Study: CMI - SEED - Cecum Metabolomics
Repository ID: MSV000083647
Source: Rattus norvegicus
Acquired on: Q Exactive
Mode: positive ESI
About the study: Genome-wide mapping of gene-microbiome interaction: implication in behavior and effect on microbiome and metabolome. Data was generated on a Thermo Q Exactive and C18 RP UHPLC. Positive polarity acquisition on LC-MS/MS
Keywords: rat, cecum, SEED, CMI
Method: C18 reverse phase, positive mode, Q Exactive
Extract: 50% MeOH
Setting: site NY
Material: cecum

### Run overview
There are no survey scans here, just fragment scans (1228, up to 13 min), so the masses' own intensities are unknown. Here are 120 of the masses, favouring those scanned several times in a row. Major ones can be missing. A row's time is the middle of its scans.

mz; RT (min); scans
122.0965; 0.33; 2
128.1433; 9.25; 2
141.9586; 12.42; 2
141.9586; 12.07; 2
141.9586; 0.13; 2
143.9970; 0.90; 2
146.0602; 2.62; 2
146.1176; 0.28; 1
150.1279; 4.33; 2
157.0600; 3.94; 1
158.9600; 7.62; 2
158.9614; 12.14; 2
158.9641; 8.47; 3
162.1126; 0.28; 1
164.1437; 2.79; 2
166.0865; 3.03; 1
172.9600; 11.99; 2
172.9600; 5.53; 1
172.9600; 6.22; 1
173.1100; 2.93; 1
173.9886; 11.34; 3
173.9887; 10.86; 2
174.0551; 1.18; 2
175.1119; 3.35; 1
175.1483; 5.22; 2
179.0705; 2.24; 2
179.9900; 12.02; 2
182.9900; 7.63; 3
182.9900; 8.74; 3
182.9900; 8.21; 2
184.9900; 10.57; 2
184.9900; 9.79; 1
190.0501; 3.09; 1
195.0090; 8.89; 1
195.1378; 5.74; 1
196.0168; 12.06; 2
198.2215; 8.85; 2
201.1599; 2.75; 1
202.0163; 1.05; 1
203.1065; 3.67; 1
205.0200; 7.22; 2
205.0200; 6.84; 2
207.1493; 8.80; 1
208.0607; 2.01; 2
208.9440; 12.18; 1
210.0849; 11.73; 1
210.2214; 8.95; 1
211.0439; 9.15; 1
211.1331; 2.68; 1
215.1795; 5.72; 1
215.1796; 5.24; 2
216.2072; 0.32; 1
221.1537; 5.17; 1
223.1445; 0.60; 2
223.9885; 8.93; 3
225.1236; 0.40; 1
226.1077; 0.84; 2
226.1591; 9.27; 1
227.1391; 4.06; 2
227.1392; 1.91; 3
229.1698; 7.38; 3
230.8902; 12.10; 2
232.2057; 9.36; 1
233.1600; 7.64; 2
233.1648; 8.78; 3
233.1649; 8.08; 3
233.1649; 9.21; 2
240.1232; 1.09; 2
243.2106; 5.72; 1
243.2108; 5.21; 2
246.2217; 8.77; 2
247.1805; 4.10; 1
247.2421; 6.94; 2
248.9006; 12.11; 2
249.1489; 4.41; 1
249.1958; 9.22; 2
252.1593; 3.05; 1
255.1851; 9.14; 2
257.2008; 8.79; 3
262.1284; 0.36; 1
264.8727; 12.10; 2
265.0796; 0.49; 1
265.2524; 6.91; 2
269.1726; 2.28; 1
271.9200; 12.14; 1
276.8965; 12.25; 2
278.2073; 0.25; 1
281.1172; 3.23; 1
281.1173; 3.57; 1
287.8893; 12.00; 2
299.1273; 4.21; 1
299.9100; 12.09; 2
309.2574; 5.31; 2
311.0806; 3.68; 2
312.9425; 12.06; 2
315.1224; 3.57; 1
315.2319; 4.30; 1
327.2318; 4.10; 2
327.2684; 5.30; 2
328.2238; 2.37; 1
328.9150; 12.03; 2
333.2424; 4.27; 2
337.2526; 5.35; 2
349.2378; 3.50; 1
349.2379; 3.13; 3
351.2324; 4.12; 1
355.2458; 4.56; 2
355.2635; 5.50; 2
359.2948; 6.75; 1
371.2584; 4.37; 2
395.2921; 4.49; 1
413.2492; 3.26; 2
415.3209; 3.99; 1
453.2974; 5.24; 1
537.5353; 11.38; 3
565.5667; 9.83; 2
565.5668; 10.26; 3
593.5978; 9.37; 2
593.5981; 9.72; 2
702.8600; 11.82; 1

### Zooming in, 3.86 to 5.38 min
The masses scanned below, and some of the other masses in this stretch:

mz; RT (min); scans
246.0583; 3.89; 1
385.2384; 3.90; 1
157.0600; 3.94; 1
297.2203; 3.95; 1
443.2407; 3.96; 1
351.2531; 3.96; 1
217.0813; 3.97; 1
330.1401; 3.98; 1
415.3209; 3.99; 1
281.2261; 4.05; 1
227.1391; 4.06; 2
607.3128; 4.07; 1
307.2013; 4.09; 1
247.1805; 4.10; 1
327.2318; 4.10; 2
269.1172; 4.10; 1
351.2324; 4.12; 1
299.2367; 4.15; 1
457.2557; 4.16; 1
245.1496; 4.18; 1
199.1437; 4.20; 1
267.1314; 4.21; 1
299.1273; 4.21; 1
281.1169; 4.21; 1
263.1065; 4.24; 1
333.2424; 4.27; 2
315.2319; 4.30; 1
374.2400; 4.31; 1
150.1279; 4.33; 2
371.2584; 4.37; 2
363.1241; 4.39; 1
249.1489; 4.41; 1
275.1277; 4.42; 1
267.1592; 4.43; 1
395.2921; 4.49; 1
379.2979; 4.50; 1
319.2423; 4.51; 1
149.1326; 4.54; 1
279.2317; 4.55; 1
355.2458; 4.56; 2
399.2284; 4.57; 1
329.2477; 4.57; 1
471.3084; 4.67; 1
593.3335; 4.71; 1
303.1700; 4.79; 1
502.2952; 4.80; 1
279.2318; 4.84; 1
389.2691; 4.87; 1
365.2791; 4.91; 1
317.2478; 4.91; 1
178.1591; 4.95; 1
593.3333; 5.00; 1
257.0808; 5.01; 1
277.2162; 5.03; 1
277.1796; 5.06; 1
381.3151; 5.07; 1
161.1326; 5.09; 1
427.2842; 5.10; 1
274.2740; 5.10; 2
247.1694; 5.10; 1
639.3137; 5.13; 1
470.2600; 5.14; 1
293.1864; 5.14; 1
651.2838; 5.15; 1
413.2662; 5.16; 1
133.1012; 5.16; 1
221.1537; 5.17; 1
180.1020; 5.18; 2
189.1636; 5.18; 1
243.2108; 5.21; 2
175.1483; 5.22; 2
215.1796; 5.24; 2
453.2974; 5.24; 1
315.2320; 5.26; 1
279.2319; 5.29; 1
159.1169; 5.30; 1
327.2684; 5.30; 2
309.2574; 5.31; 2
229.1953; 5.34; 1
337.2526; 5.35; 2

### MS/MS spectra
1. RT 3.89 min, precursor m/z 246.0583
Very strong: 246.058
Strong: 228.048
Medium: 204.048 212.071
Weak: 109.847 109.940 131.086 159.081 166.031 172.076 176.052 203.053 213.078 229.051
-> Likely formula C13H11NO2S ([M+H]+, ion C13H12NO2S+).
Assigned peaks: 131.086: C10H11+; 159.081: C11H11O+; 172.076: C11H10NO+; 176.052: C10H10NS+; 203.053: C12H11OS+; 204.048: C11H10NOS+; 212.071: C13H10NO2+; 213.078: C13H11NO2+•; 228.048: C13H10NOS+; 246.058: precursor

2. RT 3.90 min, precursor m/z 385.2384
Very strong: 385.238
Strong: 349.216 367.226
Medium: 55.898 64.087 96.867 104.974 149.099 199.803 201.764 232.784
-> The ion is C24H33O4+. A better scan would help confirm this.

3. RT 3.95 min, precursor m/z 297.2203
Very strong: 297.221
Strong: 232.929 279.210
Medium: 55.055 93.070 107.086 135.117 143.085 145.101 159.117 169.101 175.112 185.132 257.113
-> Ion formula probably C21H29O+. A better scan would help confirm this.
Chance of each structure: Alfaxalone, CC(=O)C1CCC2C3CCC4CC(O)CCC4(C)C3C(=O)CC12C as [M+H-2H2O]+ (0.19); CC(O)C1CCC2C3=CC=C4CC(O)CC(O)C4(C)C3CCC21C as [M+H-2H2O]+ (0.13); CC(O)C1=CCC2C3CC=C4C(O)C(O)CCC4(C)C3CCC12C as [M+H-2H2O]+ (0.07); 16-Dehydropregnenolone, CC(=O)C1=CCC2C3CC=C4CC(O)CCC4(C)C3CCC12C as [M+H-H2O]+ (0.06); CC(=O)C1CCC2C3=CC=C4C=CCCC4(C)C3CCC12C as [M+H]+ (0.04); not listed (0.51)
Assigned peaks: 55.055: C4H7+; 93.070: C7H9+; 107.086: C8H11+; 135.117: C10H15+; 143.085: C11H11+; 145.101: C11H13+; 159.117: C12H15+; 169.101: C13H13+; 175.112: C12H15O+; 185.132: C14H17+; 297.221: precursor

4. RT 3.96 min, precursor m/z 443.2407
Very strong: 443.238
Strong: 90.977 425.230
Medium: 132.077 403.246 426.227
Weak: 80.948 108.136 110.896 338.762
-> Ion formula probably C24H36NaO6+. A better scan would help confirm this.

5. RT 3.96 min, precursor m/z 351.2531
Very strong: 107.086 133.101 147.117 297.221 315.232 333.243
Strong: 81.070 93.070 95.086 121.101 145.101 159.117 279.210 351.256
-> The ion is C21H35O4+. Likely class: Steroids and steroid derivatives.
Assigned peaks: 81.070: C6H9+; 93.070: C7H9+; 95.086: C7H11+; 107.086: C8H11+; 121.101: C9H13+; 133.101: C10H13+; 145.101: C11H13+; 147.117: C11H15+; 159.117: C12H15+; 279.210: C21H27+; 297.221: C21H29O+; 315.232: C21H31O2+; 333.243: C21H33O3+; 351.256: precursor

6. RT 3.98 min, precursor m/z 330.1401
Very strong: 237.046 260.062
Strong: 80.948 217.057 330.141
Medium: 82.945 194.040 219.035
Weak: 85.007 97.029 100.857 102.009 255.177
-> Ion formula probably C12H20N5O6+. Another ion of the same compound would help confirm this.

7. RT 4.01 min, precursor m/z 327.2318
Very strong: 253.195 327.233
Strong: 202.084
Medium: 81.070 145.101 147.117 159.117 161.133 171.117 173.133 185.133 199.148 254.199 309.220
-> The ion is C22H31O2+. Likely class: Steroids and steroid derivatives.
Assigned peaks: 81.070: C6H9+; 145.101: C11H13+; 147.117: C11H15+; 159.117: C12H15+; 161.133: C12H17+; 171.117: C13H15+; 173.133: C13H17+; 185.133: C14H17+; 199.148: C15H19+; 253.195: C19H25+; 327.233: precursor

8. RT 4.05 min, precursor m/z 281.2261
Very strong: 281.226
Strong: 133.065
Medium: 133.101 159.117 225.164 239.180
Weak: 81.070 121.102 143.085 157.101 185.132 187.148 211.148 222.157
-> The ion is C21H29+. A better scan would help confirm this.
Assigned peaks: 81.070: C6H9+; 121.102: C9H13+; 133.101: C10H13+; 143.085: C11H11+; 157.101: C12H13+; 159.117: C12H15+; 185.132: C14H17+; 187.148: C14H19+; 211.148: C16H19+; 225.164: C17H21+; 239.180: C18H23+; 281.226: precursor

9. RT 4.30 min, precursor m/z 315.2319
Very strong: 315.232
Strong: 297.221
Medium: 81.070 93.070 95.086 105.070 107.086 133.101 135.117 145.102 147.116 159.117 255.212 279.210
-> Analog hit: 9-acetyl-17-hydroxy-10,14-dimethyl-20-oxahexacyclo[11.9.0.0<2,10>.0<4,9>.0<14, 19>.0<19,21>]docosane | CC(=O)C12CCCCC1CC1C3CC4OC45CC(O)CCC5(C)C3CCC12C | [M+H-H2O]+ | delta -54.0470 | -C4H6. That gives C21H31O2+. The link is tentative.
Assigned peaks: 81.070: C6H9+; 93.070: C7H9+; 95.086: C7H11+; 105.070: C8H9+; 107.086: C8H11+; 133.101: C10H13+; 135.117: C10H15+; 145.102: C11H13+; 147.116: C11H15+; 159.117: C12H15+; 255.212: C19H27+; 279.210: C21H27+; 297.221: C21H29O+; 315.232: precursor

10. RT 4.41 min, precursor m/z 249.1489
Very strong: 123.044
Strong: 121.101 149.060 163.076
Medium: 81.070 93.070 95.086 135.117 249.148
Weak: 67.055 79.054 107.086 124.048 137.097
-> The ion is C15H21O3+.
Assigned peaks: 81.070: C6H9+; 93.070: C7H9+; 95.086: C7H11+; 121.101: C9H13+; 123.044: C7H7O2+; 135.117: C10H15+; 149.060: C9H9O2+; 163.076: C10H11O2+; 249.148: precursor

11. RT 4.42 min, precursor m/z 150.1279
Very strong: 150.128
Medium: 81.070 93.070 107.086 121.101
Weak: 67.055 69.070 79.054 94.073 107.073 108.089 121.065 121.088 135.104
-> The ion is C10H16N+.
Assigned peaks: 67.055: C5H7+; 69.070: C5H9+; 79.054: C6H7+; 81.070: C6H9+; 93.070: C7H9+; 107.073: C7H9N+•; 107.086: C8H11+; 121.088: C8H11N+•; 121.101: C9H13+; 135.104: C9H13N+•; 150.128: precursor

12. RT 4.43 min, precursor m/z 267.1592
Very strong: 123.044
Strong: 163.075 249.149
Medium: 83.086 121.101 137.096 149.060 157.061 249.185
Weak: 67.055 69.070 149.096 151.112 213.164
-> The ion is C15H23O4+.
Assigned peaks: 67.055: C5H7+; 69.070: C5H9+; 83.086: C6H11+; 121.101: C9H13+; 123.044: C7H7O2+; 137.096: C9H13O+; 149.060: C9H9O2+; 149.096: C10H13O+; 151.112: C10H15O+; 163.075: C10H11O2+; 249.149: C15H21O3+

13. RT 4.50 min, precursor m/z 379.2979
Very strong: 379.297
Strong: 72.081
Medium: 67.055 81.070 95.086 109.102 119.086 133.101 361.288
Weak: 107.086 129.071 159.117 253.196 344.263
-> Ion formula probably C22H39N2O3+.
Assigned peaks: 67.055: C5H7+; 72.081: C4H10N+; 81.070: C6H9+; 95.086: C7H11+; 107.086: C8H11+; 109.102: C8H13+; 119.086: C9H11+; 129.071: C10H9+; 133.101: C10H13+; 159.117: C12H15+; 253.196: C19H25+; 379.297: precursor

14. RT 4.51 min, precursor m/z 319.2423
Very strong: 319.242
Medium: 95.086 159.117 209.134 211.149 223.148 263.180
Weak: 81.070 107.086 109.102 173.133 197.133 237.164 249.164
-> Ion formula probably C24H31+. Another ion of the same compound would help confirm this.
Assigned peaks: 81.070: C6H9+; 95.086: C7H11+; 107.086: C8H11+; 109.102: C8H13+; 159.117: C12H15+; 173.133: C13H17+; 197.133: C15H17+; 211.149: C16H19+; 223.148: C17H19+; 237.164: C18H21+; 249.164: C19H21+; 263.180: C20H23+; 319.242: precursor

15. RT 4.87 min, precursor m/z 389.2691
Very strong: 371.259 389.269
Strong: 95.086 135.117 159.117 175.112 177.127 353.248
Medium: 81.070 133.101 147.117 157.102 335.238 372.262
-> The ion is C24H37O4+. Likely class: Steroids and steroid derivatives.
Assigned peaks: 81.070: C6H9+; 95.086: C7H11+; 133.101: C10H13+; 135.117: C10H15+; 147.117: C11H15+; 157.102: C12H13+; 159.117: C12H15+; 175.112: C12H15O+; 177.127: C12H17O+; 335.238: C24H31O+; 353.248: C24H33O2+; 371.259: C24H35O3+; 389.269: precursor

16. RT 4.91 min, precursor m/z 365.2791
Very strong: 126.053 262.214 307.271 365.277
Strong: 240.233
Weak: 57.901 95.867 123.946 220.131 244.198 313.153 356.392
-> Lauramidopropyl betaine, CCCCCCCCCCCC(=O)NCCC[N+](C)(C)CC(=O)[O-] or a close isomer (C19H38N2O3, [M+Na]+). Likely class: Carboxylic acids and derivatives.
Assigned peaks: 126.053: C4H9NNaO2+; 220.131: C11H19NNaO2+; 240.233: C15H30NO+; 262.214: C15H29NNaO+; 307.271: C17H36N2NaO+; 365.277: precursor

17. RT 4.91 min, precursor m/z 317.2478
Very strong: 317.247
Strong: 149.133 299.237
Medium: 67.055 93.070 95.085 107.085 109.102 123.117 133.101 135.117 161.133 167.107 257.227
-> The ion is C21H33O2+. Likely class: Steroids and steroid derivatives.
Chance of each structure for C21H32O2 [M+H]+: CC(=O)C1=CCC2C3CCC4CC(O)CCC4(C)C3CCC12C (0.23); CC(=O)C1CC(=O)C2C3CCC4CCCCC4(C)C3CCC12C (0.03); not listed (0.74)
Assigned peaks: 67.055: C5H7+; 93.070: C7H9+; 95.085: C7H11+; 107.085: C8H11+; 109.102: C8H13+; 123.117: C9H15+; 133.101: C10H13+; 135.117: C10H15+; 149.133: C11H17+; 161.133: C12H17+; 167.107: C10H15O2+; 257.227: C19H29+; 299.237: C21H31O+; 317.247: precursor

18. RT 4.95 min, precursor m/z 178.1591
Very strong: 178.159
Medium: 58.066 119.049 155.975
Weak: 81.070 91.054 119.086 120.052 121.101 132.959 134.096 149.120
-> Ion formula probably C12H20N+.

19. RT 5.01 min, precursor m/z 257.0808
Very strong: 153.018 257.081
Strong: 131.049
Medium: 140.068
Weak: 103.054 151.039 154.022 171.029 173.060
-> [M+H]+, C15H12O4, c1(C2CC(=O)c3c(O)cc(O)cc3O2)ccccc1, Pinocembrin [level 2]. Compound class: Phenylpropanoids and polyketides > Flavonoids.
Assigned peaks: 103.054: C8H7+; 131.049: C9H7O+; 151.039: C8H7O3+; 153.018: C7H5O4+; 173.060: C11H9O2+; 257.081: precursor

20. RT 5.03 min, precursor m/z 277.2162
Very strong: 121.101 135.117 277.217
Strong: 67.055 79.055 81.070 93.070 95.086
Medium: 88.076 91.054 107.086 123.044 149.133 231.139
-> The ion is C18H29O2+. Likely class: Fatty Acyls.
Assigned peaks: 67.055: C5H7+; 79.055: C6H7+; 81.070: C6H9+; 91.054: C7H7+; 93.070: C7H9+; 95.086: C7H11+; 107.086: C8H11+; 121.101: C9H13+; 123.044: C7H7O2+; 135.117: C10H15+; 149.133: C11H17+; 277.217: precursor

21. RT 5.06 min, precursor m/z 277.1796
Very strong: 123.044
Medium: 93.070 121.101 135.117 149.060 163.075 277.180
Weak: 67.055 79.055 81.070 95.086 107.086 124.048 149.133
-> The ion is C17H25O3+.
Assigned peaks: 67.055: C5H7+; 93.070: C7H9+; 95.086: C7H11+; 107.086: C8H11+; 121.101: C9H13+; 123.044: C7H7O2+; 135.117: C10H15+; 149.060: C9H9O2+; 163.075: C10H11O2+; 277.180: precursor

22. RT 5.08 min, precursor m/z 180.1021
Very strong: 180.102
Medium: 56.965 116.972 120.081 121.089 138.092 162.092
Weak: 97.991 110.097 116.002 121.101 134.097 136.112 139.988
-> Ion formula probably C10H14NO2+.
Assigned peaks: 110.097: C7H12N+; 120.081: C8H10N+; 121.089: C8H11N+•; 121.101: C9H13+; 134.097: C9H12N+; 136.112: C9H14N+; 138.092: C8H12NO+; 162.092: C10H12NO+; 180.102: precursor

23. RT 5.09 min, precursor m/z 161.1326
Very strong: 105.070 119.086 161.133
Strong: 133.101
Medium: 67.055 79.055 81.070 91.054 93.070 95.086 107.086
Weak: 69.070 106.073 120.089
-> The ion is C12H17+.
Assigned peaks: 67.055: C5H7+; 69.070: C5H9+; 79.055: C6H7+; 81.070: C6H9+; 91.054: C7H7+; 93.070: C7H9+; 95.086: C7H11+; 105.070: C8H9+; 107.086: C8H11+; 119.086: C9H11+; 133.101: C10H13+; 161.133: precursor

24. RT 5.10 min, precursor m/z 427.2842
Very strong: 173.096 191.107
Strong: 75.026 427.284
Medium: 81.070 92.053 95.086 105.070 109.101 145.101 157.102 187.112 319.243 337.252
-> The ion is C27H39O4+. Likely class: Steroids and steroid derivatives.
Assigned peaks: 81.070: C6H9+; 95.086: C7H11+; 105.070: C8H9+; 109.101: C8H13+; 145.101: C11H13+; 157.102: C12H13+; 173.096: C12H13O+; 187.112: C13H15O+; 191.107: C12H15O2+; 319.243: C24H31+; 337.252: C24H33O+; 427.284: precursor

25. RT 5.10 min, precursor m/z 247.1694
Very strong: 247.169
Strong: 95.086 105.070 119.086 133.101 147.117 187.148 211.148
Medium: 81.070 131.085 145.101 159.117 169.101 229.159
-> The ion is C16H23O2+.
Assigned peaks: 81.070: C6H9+; 95.086: C7H11+; 105.070: C8H9+; 119.086: C9H11+; 131.085: C10H11+; 133.101: C10H13+; 145.101: C11H13+; 147.117: C11H15+; 159.117: C12H15+; 169.101: C13H13+; 187.148: C14H19+; 211.148: C16H19+; 229.159: C16H21O+; 247.169: precursor

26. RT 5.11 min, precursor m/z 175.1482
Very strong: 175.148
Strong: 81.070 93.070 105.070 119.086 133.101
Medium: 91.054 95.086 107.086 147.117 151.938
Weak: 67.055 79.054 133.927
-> The ion is C13H19+.
Assigned peaks: 67.055: C5H7+; 79.054: C6H7+; 81.070: C6H9+; 91.054: C7H7+; 93.070: C7H9+; 95.086: C7H11+; 105.070: C8H9+; 107.086: C8H11+; 119.086: C9H11+; 133.101: C10H13+; 147.117: C11H15+; 175.148: precursor

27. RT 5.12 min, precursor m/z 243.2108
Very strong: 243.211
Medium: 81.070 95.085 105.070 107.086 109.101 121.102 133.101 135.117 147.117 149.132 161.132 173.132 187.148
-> The ion is C18H27+.
Assigned peaks: 81.070: C6H9+; 95.085: C7H11+; 105.070: C8H9+; 107.086: C8H11+; 109.101: C8H13+; 121.102: C9H13+; 133.101: C10H13+; 135.117: C10H15+; 147.117: C11H15+; 149.132: C11H17+; 161.132: C12H17+; 173.132: C13H17+; 187.148: C14H19+; 243.211: precursor

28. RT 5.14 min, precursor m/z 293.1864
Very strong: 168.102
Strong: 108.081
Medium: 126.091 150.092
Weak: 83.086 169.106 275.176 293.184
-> The ion is C16H25N2O3+.
Assigned peaks: 108.081: C7H10N+; 126.091: C7H12NO+; 150.092: C9H12NO+; 168.102: C9H14NO2+; 293.184: precursor

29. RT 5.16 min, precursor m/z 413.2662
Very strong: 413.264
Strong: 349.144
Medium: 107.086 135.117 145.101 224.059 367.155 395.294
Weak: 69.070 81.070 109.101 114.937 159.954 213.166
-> Ion formula probably C24H38NaO4+.

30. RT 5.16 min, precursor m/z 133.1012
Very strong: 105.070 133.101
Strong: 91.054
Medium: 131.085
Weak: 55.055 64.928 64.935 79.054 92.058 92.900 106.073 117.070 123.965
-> The ion is C10H13+.
Assigned peaks: 79.054: C6H7+; 91.054: C7H7+; 105.070: C8H9+; 117.070: C9H9+; 133.101: precursor

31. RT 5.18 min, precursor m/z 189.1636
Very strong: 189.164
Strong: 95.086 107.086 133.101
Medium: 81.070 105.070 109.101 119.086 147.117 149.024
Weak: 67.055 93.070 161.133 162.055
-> The ion is C14H21+.
Assigned peaks: 67.055: C5H7+; 81.070: C6H9+; 93.070: C7H9+; 95.086: C7H11+; 105.070: C8H9+; 107.086: C8H11+; 109.101: C8H13+; 119.086: C9H11+; 133.101: C10H13+; 147.117: C11H15+; 161.133: C12H17+; 189.164: precursor

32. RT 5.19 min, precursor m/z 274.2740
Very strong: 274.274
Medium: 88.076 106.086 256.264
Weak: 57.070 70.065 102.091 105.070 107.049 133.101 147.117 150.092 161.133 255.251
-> The ion is C16H36NO2+.
Assigned peaks: 57.070: C4H9+; 256.264: C16H34NO+; 274.274: precursor

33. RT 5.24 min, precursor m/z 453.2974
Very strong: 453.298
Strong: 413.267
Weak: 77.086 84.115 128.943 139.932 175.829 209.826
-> The ion is C27H42NaO4+. Another ion of the same compound would help confirm this.
Assigned peaks: 413.267: C24H38NaO4+; 453.298: precursor

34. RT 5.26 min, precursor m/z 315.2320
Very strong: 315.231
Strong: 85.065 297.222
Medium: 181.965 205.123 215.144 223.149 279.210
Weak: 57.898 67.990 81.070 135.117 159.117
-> The ion is C21H31O2+. Likely class: Steroids and steroid derivatives.
Assigned peaks: 81.070: C6H9+; 85.065: C5H9O+; 135.117: C10H15+; 159.117: C12H15+; 205.123: C13H17O2+; 279.210: C21H27+; 297.222: C21H29O+; 315.231: precursor

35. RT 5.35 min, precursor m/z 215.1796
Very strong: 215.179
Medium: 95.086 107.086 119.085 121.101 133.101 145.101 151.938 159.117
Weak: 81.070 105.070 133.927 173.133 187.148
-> The ion is C16H23+.
Assigned peaks: 81.070: C6H9+; 95.086: C7H11+; 105.070: C8H9+; 107.086: C8H11+; 119.085: C9H11+; 121.101: C9H13+; 133.101: C10H13+; 145.101: C11H13+; 159.117: C12H15+; 173.133: C13H17+; 187.148: C14H19+; 215.179: precursor

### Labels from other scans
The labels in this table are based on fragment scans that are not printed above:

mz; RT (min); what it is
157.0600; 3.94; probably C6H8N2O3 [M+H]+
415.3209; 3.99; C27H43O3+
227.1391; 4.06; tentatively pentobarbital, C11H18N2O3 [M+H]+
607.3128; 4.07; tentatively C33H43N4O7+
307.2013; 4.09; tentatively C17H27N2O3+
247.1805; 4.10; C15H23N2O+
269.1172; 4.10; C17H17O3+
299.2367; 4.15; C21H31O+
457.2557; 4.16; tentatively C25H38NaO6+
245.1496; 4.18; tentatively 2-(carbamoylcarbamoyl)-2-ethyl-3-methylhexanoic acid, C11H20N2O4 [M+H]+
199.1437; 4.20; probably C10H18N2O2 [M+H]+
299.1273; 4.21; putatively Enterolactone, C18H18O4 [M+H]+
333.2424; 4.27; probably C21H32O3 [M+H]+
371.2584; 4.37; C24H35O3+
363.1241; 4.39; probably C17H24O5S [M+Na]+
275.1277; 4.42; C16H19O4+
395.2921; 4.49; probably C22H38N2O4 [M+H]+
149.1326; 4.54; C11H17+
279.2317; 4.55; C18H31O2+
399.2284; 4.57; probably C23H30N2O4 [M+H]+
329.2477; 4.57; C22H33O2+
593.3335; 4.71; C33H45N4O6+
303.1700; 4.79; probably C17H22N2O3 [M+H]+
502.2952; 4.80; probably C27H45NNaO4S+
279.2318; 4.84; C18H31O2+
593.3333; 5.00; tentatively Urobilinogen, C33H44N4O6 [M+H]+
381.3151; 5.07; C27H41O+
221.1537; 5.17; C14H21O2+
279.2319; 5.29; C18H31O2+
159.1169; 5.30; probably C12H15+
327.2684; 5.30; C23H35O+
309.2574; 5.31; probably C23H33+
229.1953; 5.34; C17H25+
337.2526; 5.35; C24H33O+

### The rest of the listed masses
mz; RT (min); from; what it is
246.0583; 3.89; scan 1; probably C13H11NO2S [M+H]+
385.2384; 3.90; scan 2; probably C24H33O4+
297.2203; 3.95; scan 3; tentatively C21H29O+
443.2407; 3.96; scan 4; tentatively C24H36NaO6+
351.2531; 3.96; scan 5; C21H35O4+
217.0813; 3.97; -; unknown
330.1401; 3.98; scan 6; tentatively C12H20N5O6+
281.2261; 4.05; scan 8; probably C21H29+
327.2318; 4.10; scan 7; C22H31O2+
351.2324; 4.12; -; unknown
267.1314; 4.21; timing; probably [M+Na]+ of the molecule that gives 245.1496 (C11H20N2O4)
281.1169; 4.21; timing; probably [M+H-H2O]+ of the molecule that gives 299.1273 (putatively Enterolactone)
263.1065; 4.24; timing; probably [M+H-2H2O]+ of the molecule that gives 299.1273 (putatively Enterolactone)
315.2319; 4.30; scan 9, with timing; probably [M+H-H2O]+ of the molecule that gives 333.2424 (C21H32O3)
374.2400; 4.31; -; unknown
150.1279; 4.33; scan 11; C10H16N+
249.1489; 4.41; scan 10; C15H21O3+
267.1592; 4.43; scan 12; C15H23O4+
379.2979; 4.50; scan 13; tentatively C22H39N2O3+
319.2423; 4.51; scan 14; tentatively C24H31+
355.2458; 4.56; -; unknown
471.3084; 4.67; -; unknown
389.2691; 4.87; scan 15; C24H37O4+
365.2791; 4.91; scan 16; Lauramidopropyl betaine or an isomer, C19H38N2O3 [M+Na]+, usually a lab contaminant
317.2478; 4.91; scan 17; C21H33O2+
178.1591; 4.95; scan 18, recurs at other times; tentatively C12H20N+ (perhaps background, or a peak's tail)
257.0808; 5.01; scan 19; putatively Pinocembrin, C15H12O4 [M+H]+
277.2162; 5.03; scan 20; C18H29O2+
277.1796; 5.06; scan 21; C17H25O3+
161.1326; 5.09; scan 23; C12H17+
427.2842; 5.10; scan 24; C27H39O4+
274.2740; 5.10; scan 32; C16H36NO2+
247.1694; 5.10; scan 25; C16H23O2+
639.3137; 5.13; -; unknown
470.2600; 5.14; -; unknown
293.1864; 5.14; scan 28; C16H25N2O3+
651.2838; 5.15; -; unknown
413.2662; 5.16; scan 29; tentatively C24H38NaO4+
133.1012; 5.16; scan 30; C10H13+
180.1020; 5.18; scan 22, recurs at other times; tentatively C10H14NO2+ (perhaps background, or a peak's tail)
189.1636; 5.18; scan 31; C14H21+
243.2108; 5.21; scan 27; C18H27+
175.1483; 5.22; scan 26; C13H19+
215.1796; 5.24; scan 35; C16H23+
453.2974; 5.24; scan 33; probably C27H42NaO4+
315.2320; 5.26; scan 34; C21H31O2+

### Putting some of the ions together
- At 4.18 min, 2 masses probably come from one molecule, tentatively 2-(carbamoylcarbamoyl)-2-ethyl-3-methylhexanoic acid (C11H20N2O4): 245.1496 [M+H]+ and 267.1314 [M+Na]+.
- At 4.21 min, 3 masses probably come from one molecule, putatively Enterolactone (C18H18O4): 299.1273 [M+H]+, 281.1169 [M+H-H2O]+ and 263.1065 [M+H-2H2O]+.
- At 4.27 min, 2 masses probably come from one molecule, C21H32O3: 333.2424 [M+H]+ and 315.2319 [M+H-H2O]+.